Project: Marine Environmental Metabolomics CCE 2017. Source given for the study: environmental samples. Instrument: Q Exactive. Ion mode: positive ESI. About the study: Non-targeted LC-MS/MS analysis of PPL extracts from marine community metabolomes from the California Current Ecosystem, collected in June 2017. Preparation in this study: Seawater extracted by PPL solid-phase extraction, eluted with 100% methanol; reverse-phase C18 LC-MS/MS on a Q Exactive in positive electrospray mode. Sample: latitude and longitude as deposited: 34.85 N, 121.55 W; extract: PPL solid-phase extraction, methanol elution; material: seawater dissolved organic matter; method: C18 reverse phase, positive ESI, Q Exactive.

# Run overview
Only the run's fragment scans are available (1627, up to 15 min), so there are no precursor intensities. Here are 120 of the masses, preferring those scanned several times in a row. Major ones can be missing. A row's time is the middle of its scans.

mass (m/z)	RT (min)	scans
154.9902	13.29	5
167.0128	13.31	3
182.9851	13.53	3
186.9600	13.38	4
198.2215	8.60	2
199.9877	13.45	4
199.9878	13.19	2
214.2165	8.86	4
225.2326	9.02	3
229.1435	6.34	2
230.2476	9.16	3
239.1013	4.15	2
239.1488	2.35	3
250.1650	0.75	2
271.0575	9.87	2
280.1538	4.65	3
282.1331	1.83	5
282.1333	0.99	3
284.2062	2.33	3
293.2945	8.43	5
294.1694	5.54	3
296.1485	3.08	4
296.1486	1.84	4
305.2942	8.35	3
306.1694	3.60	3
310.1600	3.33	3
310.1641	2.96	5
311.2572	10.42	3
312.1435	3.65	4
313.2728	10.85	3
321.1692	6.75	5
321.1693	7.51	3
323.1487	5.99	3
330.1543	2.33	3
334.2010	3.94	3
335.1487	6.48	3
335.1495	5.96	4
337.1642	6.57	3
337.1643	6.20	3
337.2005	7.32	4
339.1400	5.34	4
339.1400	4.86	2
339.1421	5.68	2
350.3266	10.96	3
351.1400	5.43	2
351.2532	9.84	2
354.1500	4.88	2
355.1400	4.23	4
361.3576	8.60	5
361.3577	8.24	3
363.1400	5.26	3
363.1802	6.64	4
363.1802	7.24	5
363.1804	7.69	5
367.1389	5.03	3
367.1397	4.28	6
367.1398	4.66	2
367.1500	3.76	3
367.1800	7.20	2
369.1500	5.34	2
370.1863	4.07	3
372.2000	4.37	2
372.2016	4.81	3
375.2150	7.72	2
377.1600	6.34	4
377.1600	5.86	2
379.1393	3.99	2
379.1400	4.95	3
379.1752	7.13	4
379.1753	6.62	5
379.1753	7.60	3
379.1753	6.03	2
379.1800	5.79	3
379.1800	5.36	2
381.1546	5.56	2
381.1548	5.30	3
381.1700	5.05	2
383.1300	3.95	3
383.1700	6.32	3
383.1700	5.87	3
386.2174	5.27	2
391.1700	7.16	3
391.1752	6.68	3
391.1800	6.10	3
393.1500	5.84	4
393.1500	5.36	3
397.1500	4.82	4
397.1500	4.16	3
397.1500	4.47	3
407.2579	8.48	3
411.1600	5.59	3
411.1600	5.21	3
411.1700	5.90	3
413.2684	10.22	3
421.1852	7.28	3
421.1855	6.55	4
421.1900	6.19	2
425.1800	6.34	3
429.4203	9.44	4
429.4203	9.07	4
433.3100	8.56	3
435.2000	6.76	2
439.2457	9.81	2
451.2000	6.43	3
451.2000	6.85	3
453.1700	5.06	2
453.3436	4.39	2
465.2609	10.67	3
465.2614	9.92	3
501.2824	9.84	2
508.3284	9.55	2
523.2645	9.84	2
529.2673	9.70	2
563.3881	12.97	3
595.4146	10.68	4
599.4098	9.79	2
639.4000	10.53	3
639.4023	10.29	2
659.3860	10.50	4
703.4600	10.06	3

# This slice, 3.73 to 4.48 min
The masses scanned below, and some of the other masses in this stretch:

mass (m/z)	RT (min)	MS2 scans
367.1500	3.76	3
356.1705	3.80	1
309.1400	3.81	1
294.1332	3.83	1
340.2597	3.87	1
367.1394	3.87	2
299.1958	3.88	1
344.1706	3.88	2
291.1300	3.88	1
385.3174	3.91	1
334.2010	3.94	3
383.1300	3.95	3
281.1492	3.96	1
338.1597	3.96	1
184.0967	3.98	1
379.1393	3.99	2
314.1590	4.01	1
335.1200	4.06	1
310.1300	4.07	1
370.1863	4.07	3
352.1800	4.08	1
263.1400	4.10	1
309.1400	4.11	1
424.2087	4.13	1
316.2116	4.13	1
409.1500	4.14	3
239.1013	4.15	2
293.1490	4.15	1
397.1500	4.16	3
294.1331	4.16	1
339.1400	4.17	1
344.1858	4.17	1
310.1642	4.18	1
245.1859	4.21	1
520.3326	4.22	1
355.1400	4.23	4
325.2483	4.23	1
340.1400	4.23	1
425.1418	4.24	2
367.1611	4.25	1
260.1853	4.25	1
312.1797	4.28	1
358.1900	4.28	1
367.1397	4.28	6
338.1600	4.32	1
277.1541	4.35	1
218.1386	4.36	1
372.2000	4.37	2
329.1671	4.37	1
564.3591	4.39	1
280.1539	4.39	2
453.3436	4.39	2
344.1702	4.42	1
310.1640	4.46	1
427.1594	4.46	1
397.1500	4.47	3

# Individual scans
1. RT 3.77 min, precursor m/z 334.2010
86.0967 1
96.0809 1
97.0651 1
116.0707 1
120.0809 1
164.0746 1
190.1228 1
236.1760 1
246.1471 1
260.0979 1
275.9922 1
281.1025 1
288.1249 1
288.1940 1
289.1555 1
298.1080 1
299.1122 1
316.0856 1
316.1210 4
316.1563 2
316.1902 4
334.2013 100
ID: Ion formula C19H28NO4+; adduct and structure open.

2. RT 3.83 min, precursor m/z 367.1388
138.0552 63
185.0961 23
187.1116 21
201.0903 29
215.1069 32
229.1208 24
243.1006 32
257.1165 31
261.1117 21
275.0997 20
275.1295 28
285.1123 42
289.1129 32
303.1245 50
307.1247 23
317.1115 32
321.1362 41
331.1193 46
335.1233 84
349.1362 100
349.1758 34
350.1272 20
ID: Small ions: 138.0552 C7H8NO2+. No formula scored well. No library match.

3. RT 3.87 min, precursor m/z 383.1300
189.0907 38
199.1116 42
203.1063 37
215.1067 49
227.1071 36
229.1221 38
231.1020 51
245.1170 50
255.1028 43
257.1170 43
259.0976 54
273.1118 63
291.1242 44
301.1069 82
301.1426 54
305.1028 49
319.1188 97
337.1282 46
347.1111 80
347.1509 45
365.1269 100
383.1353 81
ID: Likely calcium adduct ion: CaC18H28O4Cl+.

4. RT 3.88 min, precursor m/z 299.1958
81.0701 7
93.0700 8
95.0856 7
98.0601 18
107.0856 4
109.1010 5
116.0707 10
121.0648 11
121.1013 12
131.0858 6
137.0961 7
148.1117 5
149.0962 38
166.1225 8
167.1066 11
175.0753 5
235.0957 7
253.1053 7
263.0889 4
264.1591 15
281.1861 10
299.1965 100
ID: Losses from the precursor: H2O to 281.1861, H2O + NH3 to 264.1591. Tentative formulas, best first: C15H27N2O4+ 0.81. The first would be C15H26N2O4 as [M+H]+. If C15H27N2O4+: fragment formulas: 281.1861 C15H25N2O3+, 264.1591 C15H22NO3+, 167.1066 C10H15O2+, 166.1225 C10H16NO+, 149.0962 C10H13O+, 148.1117 C10H14N+, 137.0961 C9H13O+, 131.0858 C10H11+, 121.1013 C9H13+, 121.0648 C8H9O+, 116.0707 C5H10NO2+, 109.1010 C8H13+, 107.0856 C8H11+, 98.0601 C5H8NO+, 95.0856 C7H11+, 93.0700 C7H9+, 81.0701 C6H9+. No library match.

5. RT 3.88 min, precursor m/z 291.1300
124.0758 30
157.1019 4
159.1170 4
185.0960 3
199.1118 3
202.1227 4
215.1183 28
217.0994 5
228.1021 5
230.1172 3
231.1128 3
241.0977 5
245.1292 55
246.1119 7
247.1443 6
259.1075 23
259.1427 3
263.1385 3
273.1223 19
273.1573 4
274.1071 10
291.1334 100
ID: Small ions: 124.0758 C7H10NO+. No formula scored well. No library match.

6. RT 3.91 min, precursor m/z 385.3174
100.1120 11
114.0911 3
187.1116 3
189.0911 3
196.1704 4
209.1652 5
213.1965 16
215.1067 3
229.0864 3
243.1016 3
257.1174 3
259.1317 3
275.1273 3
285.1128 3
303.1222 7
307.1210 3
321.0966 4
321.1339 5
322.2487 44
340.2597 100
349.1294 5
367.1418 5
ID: Losses from the precursor: C2H7N to 340.2597. Small ions: 100.1120 C6H14N+. Tentative formulas, best first: C20H41N4O3+ 0.37. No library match.

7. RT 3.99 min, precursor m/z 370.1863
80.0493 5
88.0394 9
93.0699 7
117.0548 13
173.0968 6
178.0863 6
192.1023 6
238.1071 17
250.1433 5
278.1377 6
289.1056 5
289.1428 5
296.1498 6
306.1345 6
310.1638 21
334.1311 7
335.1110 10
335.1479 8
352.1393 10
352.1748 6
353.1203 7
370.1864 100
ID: Ion formula probably C18H28NO7+.
Peaks:
  80.0493: C5H6N+
  88.0394: C3H6NO2+
  93.0699: C7H9+
  117.0548: C5H9O3+
  173.0968: C12H13O+
  178.0863: C10H12NO2+
  192.1023: C11H14NO2+
  238.1071: C12H16NO4+
  250.1433: C14H20NO3+
  289.1428: C17H21O4+
  296.1498: C15H22NO5+ loss of C3H6O2
  306.1345: C16H20NO5+
  335.1479: C18H23O6+ loss of H2O + NH3
  352.1748: C18H26NO6+ loss of H2O
  370.1864: precursor

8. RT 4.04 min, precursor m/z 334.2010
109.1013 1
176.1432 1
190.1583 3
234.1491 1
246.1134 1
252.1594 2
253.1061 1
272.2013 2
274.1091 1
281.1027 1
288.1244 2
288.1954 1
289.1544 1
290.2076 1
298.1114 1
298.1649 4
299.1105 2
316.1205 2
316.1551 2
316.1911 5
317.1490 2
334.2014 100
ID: Likely formula C19H27NO4 ([M+H]+, ion C19H28NO4+).
Candidates for C19H27NO4 [M+H]+, with the chance of each:
  Drotebanol, COc1ccc2c(c1OC)C13CCN(C)C(C2)C1(O)CCC(O)C3, p=9%
  C=C1CC(O)C2C(OC(=O)C2N2CCCCC2)C2C(C)C(=O)CC12, p=3%
  other, p=88%
Peaks:
  109.1013: C8H13+
  176.1432: C12H18N+
  190.1583: C13H20N+
  234.1491: C14H20NO2+
  246.1134: C14H16NO3+ loss of C5H12O
  252.1594: C14H22NO3+ loss of C5H6O
  272.2013: C18H26NO+ loss of CH2O3
  288.1954: C18H26NO2+ loss of CH2O2
  316.1911: C19H26NO3+ loss of H2O
  334.2014: precursor

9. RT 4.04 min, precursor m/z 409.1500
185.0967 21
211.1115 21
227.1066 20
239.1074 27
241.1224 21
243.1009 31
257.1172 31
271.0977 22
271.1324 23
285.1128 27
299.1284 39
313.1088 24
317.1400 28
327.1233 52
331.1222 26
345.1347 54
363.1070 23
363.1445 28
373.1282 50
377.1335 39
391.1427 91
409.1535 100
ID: Losses from the precursor: 2 H2O to 373.1282, CH2O2 to 363.1445, CH2O2 + H2O to 345.1347. No formula scored well. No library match.

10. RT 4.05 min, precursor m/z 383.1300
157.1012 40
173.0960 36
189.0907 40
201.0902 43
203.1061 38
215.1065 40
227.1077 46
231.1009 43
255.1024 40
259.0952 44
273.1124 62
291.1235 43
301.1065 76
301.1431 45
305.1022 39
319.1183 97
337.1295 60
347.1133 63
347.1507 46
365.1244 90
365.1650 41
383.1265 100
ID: Likely calcium adduct ion: CaC18H28O4Cl+.

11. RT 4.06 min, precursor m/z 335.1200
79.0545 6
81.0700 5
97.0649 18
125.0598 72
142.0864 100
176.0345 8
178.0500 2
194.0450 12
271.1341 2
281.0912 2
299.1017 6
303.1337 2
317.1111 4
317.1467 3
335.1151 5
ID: Tentative formulas, best first: C11H19N4O8+ 0.62. The first would be C11H18N4O8 as [M+H]+. If C11H19N4O8+: peaks explained: 194.0450 C9H8NO4+, 176.0345 C9H6NO3+, 142.0864 C7H12NO2+, 125.0598 C7H9O2+, 97.0649 C6H9O+, 81.0700 C6H9+, 79.0545 C6H7+. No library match.

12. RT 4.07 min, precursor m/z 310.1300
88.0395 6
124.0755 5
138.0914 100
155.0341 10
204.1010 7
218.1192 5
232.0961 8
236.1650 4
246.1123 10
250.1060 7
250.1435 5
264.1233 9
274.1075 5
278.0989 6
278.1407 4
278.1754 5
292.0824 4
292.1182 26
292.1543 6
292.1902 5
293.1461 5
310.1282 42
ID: Likely formula C15H19NO6 ([M+H]+, ion C15H20NO6+).
Peaks:
  88.0395: C3H6NO2+
  124.0755: C7H10NO+
  138.0914: C8H12NO+
  155.0341: C7H7O4+
  204.1010: C12H14NO2+
  232.0961: C13H14NO3+ loss of C2H6O3
  246.1123: C14H16NO3+ loss of CH2O2 + H2O
  264.1233: C14H18NO4+ loss of CH2O2
  274.1075: C15H16NO4+ loss of 2 H2O
  292.1182: C15H18NO5+ loss of H2O
  310.1282: precursor

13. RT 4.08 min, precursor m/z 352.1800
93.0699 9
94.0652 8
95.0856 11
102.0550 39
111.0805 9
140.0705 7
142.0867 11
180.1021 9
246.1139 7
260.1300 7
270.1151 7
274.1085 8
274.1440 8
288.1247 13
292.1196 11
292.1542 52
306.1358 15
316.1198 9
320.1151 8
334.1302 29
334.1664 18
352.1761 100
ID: Likely calcium adduct ion: CaC17H30NO4+.

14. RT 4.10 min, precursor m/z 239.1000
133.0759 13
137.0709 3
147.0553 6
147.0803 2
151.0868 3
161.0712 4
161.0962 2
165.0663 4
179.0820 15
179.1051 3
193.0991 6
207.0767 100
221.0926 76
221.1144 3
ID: Likely formula C11H14N2O4 ([M+H]+, ion C11H15N2O4+).
Peaks:
  133.0759: C8H9N2+
  147.0553: C8H7N2O+ loss of C3H8O3
  179.0820: C9H11N2O2+ loss of C2H4O2
  207.0767: C10H11N2O3+ loss of CH4O
  221.0926: C11H13N2O3+ loss of H2O

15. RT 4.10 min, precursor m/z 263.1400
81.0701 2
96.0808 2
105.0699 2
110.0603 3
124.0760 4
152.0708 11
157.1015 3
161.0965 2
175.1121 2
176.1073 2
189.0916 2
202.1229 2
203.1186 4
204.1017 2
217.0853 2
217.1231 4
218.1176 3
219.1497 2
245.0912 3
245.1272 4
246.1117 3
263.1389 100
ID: Ion formula probably C14H19N2O3+. This scan alone may not settle the call.
Peaks:
  81.0701: C6H9+
  96.0808: C6H10N+
  105.0699: C8H9+
  110.0603: C6H8NO+
  124.0760: C7H10NO+
  152.0708: C8H10NO2+
  157.1015: C12H13+
  161.0965: C11H13O+
  175.1121: C12H15O+ loss of C2H4N2O2
  176.1073: C11H14NO+ loss of C3H5NO2
  189.0916: C12H13O2+ loss of C2H6N2O
  202.1229: C13H16NO+ loss of CH3NO2
  203.1186: C12H15N2O+ loss of C2H4O2
  204.1017: C12H14NO2+ loss of C2H5NO
  217.0853: C13H13O3+ loss of CH6N2
  218.1176: C13H16NO2+ loss of CH3NO
  219.1497: C13H19N2O+ loss of CO2
  246.1117: C14H16NO3+ loss of NH3
  263.1389: precursor

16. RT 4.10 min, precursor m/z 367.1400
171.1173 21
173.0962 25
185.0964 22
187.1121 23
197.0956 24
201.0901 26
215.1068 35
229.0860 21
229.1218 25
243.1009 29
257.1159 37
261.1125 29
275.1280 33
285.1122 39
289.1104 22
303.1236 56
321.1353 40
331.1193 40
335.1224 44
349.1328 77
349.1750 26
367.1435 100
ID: Losses from the precursor: 2 H2O to 331.1193, CH2O2 to 321.1353, CH2O2 + H2O to 303.1236. Small ions: 171.1173 C13H15+. No formula scored well. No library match.

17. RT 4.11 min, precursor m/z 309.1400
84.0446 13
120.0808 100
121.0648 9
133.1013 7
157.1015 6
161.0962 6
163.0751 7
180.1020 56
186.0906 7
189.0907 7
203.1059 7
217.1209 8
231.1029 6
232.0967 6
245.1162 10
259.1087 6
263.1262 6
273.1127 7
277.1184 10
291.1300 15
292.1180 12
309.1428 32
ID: Losses from the precursor: H2O to 291.1300. Small ions: 157.1015 C12H13+, 120.0808 C8H10N+, 84.0446 C4H6NO+. No formula scored well. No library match.

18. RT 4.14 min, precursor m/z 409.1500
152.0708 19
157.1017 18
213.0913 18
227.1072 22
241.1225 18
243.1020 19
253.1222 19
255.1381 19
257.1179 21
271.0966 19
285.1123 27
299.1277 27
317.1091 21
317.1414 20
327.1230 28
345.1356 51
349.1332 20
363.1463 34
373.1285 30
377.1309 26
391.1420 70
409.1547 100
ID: Losses from the precursor: 2 H2O to 373.1285. Small ions: 157.1017 C12H13+, 152.0708 C8H10NO2+. No formula scored well. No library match.

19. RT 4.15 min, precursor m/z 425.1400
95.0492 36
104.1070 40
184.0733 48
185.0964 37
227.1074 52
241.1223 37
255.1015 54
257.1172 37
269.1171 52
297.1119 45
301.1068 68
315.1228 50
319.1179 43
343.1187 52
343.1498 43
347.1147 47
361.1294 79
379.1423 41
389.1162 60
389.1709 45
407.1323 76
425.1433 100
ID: Likely calcium adduct ion: CaC15H31NO8S+. This scan alone may not settle the call.

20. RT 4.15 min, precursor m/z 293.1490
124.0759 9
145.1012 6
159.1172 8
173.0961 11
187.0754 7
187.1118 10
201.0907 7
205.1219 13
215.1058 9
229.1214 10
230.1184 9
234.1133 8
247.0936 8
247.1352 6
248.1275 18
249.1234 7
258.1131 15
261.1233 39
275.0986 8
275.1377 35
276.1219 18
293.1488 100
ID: Ion formula probably C15H21N2O4+.
Candidates for C15H20N2O4 [M+H]+, with the chance of each:
  Bripiodionen, CC(C)C1OC(=C2C(=O)C(CC(N)=O)N=C2O)C=CC1C, p=16%
  Epiderstatin, CC1CC(C)C(O)=NC1=CC(=O)CC1CC(=O)N=C(O)C1, p=7%
  other, p=77%
Peaks:
  124.0759: C7H10NO+
  159.1172: C12H15+
  173.0961: C12H13O+
  187.0754: C12H11O2+
  187.1118: C13H15O+
  201.0907: C13H13O2+ loss of C2H8N2O2
  205.1219: C13H17O2+ loss of C2H4N2O2
  215.1058: C14H15O2+ loss of CH6N2O2
  230.1184: C14H16NO2+ loss of CH5NO2
  234.1133: C13H16NO3+ loss of C2H5NO
  248.1275: C14H18NO3+ loss of CH3NO
  249.1234: C13H17N2O3+ loss of C2H4O
  258.1131: C15H16NO3+ loss of H2O + NH3
  261.1233: C14H17N2O3+ loss of CH4O
  293.1488: precursor

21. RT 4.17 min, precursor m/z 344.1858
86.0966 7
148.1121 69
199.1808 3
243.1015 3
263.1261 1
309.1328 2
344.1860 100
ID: Ion formula probably C20H26NO4+.
Peaks:
  86.0966: C5H12N+
  148.1121: C10H14N+
  344.1860: precursor

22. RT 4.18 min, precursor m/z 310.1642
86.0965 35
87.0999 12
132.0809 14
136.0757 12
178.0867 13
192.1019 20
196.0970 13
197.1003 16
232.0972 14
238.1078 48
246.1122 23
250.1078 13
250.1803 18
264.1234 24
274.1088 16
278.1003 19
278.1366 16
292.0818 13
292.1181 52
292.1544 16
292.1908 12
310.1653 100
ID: Likely calcium adduct ion: CaC10H28N3O5+.

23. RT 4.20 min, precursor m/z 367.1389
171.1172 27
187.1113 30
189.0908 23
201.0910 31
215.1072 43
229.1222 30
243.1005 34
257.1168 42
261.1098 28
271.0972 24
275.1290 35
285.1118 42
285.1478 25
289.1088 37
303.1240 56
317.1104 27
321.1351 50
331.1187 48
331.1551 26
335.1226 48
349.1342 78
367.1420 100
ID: Losses from the precursor: 2 H2O to 331.1187, CH2O2 + H2O to 303.1240. Small ions: 171.1172 C13H15+. No formula scored well. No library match.

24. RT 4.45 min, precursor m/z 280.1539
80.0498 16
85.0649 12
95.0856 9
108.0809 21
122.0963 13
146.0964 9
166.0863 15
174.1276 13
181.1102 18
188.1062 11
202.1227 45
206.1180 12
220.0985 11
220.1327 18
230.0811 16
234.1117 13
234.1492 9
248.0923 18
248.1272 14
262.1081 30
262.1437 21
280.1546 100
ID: Ion formula C15H22NO4+; adduct and structure open. May be an in-source fragment.
Peaks:
  80.0498: C5H6N+
  85.0649: C5H9O+
  95.0856: C7H11+
  108.0809: C7H10N+
  122.0963: C8H12N+
  146.0964: C10H12N+
  166.0863: C9H12NO2+
  174.1276: C12H16N+
  181.1102: C10H15NO2+•
  188.1062: C12H14NO+ loss of C3H8O3
  202.1227: C13H16NO+ loss of C2H6O3
  206.1180: C12H16NO2+ loss of C3H6O2
  220.1327: C13H18NO2+ loss of C2H4O2
  234.1117: C13H16NO3+ loss of C2H6O
  234.1492: C14H20NO2+ loss of CH2O2
  262.1437: C15H20NO3+ loss of H2O
  280.1546: precursor

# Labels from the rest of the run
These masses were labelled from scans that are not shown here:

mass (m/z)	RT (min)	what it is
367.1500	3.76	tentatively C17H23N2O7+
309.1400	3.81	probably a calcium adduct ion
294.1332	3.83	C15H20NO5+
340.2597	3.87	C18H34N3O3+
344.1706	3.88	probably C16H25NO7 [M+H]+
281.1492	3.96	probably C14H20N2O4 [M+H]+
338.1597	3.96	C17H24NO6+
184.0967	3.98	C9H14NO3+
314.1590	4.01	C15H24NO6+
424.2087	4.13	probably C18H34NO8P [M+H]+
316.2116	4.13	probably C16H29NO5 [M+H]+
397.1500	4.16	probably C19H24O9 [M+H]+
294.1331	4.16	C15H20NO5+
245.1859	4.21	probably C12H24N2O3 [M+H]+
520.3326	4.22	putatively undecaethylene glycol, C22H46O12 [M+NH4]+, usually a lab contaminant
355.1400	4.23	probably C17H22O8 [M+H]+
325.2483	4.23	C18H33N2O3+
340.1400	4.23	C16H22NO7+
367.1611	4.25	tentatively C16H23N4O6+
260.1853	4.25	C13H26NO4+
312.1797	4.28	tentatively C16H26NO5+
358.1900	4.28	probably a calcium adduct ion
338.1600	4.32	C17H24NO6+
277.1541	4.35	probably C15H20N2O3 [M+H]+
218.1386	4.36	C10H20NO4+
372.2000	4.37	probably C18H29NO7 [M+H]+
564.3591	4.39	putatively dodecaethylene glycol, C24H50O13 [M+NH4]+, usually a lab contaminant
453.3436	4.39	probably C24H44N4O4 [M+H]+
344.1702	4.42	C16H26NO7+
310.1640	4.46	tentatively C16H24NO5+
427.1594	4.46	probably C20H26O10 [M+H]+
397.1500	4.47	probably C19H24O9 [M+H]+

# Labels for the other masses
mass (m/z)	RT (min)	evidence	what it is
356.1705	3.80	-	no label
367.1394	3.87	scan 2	no label
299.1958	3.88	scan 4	no label
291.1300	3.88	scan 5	no label
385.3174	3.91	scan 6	no label
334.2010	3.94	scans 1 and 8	probably C19H27NO4 [M+H]+
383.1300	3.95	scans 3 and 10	probably a calcium adduct ion
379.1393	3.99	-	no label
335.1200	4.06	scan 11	no label
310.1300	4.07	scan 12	probably C15H19NO6 [M+H]+
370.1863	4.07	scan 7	tentatively C18H28NO7+
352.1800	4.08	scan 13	probably a calcium adduct ion
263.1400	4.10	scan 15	tentatively C14H19N2O3+
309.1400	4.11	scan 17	no label
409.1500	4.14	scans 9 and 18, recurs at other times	no label (perhaps background, or a peak's tail)
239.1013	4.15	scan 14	probably C11H14N2O4 [M+H]+
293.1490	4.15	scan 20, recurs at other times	tentatively C15H21N2O4+ (perhaps background, or a peak's tail)
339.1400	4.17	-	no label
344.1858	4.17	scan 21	tentatively C20H26NO4+
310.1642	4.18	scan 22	probably a calcium adduct ion
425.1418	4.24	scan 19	probably a calcium adduct ion
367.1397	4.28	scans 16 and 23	no label
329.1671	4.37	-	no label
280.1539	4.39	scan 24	C15H22NO4+